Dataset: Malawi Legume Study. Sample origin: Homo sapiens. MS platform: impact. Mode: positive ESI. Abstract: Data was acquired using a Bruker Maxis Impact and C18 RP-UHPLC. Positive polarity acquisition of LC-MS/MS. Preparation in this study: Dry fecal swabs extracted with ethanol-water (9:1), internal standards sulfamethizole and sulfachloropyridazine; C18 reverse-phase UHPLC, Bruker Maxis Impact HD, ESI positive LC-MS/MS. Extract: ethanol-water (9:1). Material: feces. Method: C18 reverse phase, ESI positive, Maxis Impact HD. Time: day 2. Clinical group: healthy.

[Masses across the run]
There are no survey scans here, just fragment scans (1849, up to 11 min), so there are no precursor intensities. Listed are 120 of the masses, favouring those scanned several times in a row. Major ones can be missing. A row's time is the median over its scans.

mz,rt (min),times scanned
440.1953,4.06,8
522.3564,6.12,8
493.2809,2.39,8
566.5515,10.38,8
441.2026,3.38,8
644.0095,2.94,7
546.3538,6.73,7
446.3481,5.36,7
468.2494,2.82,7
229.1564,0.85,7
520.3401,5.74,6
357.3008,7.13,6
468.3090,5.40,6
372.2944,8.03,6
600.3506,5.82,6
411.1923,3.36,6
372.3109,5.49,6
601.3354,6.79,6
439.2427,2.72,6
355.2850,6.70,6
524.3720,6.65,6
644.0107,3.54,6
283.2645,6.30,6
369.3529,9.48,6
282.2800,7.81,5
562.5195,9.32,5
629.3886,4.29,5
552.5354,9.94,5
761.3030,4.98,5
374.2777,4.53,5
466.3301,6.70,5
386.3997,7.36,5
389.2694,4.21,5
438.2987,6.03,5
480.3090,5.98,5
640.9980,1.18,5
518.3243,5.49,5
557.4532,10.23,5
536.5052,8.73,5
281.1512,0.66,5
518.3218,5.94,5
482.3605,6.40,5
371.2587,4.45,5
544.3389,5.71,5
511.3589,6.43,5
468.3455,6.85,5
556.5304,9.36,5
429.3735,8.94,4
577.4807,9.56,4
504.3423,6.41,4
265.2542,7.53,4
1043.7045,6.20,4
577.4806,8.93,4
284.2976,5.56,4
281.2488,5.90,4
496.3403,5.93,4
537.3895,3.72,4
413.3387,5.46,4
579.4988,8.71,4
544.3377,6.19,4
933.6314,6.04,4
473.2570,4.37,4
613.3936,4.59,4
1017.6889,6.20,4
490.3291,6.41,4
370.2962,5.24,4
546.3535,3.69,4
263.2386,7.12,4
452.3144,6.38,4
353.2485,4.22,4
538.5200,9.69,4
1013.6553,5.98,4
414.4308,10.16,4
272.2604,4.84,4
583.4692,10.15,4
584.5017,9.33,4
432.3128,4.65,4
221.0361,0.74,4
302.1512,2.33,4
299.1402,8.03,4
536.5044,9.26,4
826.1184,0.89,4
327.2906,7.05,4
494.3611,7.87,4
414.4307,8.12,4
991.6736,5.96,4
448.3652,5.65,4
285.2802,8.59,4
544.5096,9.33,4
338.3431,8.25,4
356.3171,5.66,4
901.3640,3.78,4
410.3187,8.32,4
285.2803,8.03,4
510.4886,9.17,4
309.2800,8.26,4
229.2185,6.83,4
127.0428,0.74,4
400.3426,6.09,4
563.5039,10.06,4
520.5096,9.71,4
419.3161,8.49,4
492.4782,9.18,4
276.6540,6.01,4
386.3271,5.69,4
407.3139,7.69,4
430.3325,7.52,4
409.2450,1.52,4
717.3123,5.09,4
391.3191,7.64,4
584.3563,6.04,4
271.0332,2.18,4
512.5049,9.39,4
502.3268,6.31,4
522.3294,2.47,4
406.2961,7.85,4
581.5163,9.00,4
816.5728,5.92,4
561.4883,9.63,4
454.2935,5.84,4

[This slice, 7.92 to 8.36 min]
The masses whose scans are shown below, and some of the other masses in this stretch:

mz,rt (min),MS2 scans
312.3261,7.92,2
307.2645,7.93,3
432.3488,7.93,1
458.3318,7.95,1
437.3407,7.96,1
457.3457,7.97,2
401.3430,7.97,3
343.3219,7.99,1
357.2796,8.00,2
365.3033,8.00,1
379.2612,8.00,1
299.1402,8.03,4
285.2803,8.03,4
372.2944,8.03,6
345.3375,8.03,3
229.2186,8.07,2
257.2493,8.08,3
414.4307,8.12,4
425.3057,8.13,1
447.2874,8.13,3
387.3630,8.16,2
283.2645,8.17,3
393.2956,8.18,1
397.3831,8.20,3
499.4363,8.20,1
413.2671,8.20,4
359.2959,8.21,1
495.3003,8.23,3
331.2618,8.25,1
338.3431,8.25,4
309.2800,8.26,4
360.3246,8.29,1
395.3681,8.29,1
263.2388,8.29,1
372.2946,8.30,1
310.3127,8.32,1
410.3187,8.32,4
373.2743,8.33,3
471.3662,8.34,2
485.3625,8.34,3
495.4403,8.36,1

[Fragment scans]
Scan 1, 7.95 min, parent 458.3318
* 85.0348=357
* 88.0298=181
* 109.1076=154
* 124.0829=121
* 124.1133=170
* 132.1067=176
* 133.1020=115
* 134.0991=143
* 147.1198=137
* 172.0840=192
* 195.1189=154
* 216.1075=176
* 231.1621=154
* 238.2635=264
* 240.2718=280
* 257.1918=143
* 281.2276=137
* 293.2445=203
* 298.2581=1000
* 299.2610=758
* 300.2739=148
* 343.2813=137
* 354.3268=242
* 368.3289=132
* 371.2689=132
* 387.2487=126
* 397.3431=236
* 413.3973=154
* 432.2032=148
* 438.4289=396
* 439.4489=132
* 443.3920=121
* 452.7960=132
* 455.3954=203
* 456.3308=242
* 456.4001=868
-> No confident formula. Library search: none.

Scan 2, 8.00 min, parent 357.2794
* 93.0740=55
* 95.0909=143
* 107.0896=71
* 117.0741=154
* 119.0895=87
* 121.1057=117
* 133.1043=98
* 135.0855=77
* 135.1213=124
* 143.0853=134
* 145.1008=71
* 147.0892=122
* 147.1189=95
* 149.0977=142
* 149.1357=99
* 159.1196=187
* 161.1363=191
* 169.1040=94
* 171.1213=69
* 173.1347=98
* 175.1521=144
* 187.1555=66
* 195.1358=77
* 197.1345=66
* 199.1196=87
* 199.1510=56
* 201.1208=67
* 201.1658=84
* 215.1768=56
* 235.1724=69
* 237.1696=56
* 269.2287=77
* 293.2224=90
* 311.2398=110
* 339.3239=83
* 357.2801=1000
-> The ion is C24H37O2+.

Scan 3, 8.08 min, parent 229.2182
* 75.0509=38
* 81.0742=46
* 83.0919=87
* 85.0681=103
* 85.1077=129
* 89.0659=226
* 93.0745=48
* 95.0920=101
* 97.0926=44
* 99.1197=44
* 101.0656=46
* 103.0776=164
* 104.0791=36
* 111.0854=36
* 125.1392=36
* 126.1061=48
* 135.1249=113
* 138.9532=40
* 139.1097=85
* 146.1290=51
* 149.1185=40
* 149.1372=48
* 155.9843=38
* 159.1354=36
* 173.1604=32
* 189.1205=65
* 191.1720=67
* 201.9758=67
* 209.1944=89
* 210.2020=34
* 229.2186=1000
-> Ion formula probably C14H29O2+. This scan alone may not settle the call.

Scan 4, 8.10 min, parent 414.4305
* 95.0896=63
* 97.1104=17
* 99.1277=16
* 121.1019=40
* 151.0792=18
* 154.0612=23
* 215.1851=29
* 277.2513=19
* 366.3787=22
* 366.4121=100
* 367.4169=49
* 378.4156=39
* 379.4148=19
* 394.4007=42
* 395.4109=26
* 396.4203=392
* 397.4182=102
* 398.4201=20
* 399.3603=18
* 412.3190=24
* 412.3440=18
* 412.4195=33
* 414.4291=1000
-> Ion formula probably C26H56NO2+.
Assigned peaks:
414.4291 precursor
396.4203 C26H54NO+
366.4121 C25H52N+
366.3787 C24H48NO+
121.1019 C9H13+

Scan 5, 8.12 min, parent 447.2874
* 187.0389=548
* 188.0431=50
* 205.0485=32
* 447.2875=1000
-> C28H40NaO3+; most likely C28H40O3 as [M+Na]+. No structure assigned.

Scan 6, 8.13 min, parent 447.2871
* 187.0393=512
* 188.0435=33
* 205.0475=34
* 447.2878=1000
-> C28H40NaO3+; most likely C28H40O3 as [M+Na]+. No structure assigned.

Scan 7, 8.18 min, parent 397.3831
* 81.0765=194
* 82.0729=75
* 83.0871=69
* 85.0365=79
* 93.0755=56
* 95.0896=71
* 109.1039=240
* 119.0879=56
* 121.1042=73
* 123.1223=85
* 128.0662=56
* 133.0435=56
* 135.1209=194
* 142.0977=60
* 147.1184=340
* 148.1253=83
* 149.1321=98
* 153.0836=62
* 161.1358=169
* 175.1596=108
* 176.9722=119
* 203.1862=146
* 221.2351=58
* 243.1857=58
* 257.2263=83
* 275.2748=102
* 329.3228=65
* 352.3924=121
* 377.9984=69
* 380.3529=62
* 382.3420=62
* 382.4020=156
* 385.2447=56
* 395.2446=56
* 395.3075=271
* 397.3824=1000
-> Ion formula probably C29H49+. Much of the strong signal is not assigned to this ion.

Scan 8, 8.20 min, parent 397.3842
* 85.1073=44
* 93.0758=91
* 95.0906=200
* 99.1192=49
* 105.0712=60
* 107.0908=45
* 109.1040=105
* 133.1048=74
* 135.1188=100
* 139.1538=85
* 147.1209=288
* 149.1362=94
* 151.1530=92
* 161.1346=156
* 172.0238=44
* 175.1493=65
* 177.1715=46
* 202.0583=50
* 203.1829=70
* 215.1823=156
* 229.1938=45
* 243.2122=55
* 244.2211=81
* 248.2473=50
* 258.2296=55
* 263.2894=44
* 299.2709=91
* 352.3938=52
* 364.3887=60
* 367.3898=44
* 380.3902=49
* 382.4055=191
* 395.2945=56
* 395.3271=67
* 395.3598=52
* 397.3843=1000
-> Ion formula probably C29H49+.

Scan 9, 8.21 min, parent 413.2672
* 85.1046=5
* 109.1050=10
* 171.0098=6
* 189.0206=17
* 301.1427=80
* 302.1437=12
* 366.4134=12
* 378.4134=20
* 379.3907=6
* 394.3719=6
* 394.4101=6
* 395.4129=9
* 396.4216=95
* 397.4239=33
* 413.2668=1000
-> The ion is C24H38NaO4+.

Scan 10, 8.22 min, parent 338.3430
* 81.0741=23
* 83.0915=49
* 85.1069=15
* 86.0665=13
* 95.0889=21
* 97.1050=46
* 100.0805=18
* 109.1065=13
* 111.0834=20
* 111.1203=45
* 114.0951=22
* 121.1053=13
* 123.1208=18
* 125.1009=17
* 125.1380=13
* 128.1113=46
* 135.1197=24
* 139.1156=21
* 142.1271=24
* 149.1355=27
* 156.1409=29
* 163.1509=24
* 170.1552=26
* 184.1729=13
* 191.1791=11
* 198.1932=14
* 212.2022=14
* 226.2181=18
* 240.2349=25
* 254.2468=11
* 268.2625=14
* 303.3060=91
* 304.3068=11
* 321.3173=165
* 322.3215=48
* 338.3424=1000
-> The ion is C22H44NO+. This scan alone may not settle the call.

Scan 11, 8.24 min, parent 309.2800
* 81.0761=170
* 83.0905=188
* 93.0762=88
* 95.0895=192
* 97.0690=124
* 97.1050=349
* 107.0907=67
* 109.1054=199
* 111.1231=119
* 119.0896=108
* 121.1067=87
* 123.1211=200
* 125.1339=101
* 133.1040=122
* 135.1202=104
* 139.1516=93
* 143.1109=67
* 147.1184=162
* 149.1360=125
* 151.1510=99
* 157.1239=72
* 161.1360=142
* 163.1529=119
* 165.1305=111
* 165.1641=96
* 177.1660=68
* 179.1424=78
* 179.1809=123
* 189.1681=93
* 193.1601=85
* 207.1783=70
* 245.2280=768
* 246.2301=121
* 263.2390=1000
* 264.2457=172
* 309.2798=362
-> [M+H]+ of FA 18:2 ethyl ester, C20H36O2.

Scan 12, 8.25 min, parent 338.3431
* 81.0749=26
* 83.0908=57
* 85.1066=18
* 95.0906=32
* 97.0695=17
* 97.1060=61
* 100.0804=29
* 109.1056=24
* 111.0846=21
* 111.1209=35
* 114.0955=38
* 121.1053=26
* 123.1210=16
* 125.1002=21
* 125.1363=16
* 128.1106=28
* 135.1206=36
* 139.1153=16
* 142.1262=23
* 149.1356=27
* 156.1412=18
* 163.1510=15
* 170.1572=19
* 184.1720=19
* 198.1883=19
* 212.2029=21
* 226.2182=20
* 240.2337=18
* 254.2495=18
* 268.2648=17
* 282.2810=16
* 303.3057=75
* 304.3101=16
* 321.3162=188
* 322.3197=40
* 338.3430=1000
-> The ion is C22H44NO+. This scan alone may not settle the call.

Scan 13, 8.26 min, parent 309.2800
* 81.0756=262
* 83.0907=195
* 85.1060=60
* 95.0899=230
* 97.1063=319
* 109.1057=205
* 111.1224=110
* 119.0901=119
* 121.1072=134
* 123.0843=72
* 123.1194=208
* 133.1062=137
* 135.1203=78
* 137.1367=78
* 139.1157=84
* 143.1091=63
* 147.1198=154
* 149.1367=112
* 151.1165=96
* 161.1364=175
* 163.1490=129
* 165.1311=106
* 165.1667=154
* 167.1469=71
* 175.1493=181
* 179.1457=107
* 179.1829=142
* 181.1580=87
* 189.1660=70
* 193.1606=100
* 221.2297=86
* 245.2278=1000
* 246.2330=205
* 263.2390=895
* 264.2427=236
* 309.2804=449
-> The ion is C20H37O2+. This scan alone may not settle the call.

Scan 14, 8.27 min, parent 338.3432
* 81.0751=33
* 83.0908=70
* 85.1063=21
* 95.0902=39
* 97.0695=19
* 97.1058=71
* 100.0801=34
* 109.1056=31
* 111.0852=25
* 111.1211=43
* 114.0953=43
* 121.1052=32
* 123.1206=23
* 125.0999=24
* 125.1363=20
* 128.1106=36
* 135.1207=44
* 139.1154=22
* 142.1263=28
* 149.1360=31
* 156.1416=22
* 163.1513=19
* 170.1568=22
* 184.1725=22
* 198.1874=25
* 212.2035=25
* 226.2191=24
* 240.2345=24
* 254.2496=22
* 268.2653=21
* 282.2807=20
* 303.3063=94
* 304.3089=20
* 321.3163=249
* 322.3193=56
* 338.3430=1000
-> The ion is C22H44NO+. This scan alone may not settle the call.

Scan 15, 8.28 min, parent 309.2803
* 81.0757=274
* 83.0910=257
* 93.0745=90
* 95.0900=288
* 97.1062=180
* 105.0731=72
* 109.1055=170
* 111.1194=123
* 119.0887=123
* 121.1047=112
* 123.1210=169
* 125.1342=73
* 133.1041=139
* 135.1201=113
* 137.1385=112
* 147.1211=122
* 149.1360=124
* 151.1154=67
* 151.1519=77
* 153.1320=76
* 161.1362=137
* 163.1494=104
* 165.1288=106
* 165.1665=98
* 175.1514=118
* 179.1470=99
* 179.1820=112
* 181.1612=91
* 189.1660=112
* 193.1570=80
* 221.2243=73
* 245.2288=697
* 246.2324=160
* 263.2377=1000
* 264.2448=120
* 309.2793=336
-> The ion is C20H37O2+. This scan alone may not settle the call. Much of the strong signal is not assigned to this ion.

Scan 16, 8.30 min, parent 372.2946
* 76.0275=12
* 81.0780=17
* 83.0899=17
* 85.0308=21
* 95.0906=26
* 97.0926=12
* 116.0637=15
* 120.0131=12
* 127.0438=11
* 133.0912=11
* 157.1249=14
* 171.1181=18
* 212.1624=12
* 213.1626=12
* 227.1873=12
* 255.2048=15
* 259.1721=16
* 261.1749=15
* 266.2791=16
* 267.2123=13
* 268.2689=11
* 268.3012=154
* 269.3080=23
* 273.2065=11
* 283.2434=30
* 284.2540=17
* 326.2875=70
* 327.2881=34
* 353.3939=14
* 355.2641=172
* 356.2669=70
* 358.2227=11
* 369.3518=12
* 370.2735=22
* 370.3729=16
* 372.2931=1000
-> Ion formula probably C21H42NO2S+. This scan alone may not settle the call.
Assigned peaks:
372.2931 precursor
326.2875 C20H40NS+
268.3012 C18H38N+
259.1721 C14H27O2S+
171.1181 C13H15+
120.0131 C3H6NO2S+

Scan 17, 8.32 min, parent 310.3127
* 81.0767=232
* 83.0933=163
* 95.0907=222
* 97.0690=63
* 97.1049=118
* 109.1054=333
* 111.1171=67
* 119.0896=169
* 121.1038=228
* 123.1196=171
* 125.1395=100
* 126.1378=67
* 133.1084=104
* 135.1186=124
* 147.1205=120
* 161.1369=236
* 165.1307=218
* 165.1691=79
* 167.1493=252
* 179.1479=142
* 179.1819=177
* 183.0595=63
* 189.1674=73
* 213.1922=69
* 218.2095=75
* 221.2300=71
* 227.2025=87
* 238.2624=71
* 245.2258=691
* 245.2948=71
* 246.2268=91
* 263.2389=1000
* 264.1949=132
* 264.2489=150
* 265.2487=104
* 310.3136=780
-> No confident formula. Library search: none.

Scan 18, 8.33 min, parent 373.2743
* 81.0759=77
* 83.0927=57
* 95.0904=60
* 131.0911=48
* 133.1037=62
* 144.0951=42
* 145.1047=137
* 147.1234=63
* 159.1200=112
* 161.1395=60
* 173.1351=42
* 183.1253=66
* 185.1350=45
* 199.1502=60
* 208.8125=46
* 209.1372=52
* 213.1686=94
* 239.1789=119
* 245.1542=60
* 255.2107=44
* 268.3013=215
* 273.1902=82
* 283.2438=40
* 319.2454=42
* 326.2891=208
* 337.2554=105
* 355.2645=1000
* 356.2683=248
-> The ion is C24H37O3+. Class: Steroids and steroid derivatives.
Assigned peaks:
355.2645 C24H35O2+
337.2554 C24H33O+
319.2454 C24H31+
283.2438 C21H31+
255.2107 C19H27+
245.1542 C16H21O2+
239.1789 C18H23+
199.1502 C15H19+
185.1350 C14H17+
173.1351 C13H17+

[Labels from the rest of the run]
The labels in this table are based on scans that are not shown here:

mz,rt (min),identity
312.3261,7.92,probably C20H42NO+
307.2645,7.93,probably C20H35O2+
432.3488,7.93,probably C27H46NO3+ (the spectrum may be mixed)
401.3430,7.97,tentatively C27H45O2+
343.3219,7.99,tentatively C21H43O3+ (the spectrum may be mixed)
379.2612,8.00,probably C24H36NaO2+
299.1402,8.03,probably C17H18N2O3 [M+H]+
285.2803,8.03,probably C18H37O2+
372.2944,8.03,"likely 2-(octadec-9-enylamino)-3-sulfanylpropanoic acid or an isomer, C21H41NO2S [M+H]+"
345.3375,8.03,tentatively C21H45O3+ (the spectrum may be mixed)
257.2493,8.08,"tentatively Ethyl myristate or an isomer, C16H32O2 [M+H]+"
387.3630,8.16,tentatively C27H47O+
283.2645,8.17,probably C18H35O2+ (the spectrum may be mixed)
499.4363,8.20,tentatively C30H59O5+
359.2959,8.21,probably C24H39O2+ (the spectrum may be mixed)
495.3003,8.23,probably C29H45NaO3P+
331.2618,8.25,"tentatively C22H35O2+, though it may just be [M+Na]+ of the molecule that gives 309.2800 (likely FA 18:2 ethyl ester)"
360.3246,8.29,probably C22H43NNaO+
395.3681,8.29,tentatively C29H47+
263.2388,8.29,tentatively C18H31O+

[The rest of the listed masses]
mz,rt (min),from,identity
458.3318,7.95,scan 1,no label
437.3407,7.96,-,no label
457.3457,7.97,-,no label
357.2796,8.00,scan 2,probably C24H37O2+
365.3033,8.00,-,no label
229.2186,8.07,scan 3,tentatively C14H29O2+
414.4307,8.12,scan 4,tentatively C26H56NO2+
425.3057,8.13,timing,probably [M+H]+ of the molecule that gives 447.2874 (C28H40O3)
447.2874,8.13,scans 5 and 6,probably C28H40O3 [M+Na]+
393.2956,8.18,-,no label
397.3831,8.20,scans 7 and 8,tentatively C29H49+ (the spectrum may be mixed)
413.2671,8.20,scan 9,probably C24H38NaO4+
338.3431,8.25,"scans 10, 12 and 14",probably C22H44NO+
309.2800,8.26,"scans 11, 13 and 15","likely FA 18:2 ethyl ester, C20H36O2 [M+H]+"
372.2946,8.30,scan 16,tentatively C21H42NO2S+
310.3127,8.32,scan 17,no label
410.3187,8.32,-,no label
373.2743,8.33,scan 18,C24H37O3+
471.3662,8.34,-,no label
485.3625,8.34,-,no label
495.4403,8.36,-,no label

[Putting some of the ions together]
- At 8.13 min, 2 masses probably come from one molecule, C28H40O3: 447.2874 [M+Na]+ and 425.3057 [M+H]+.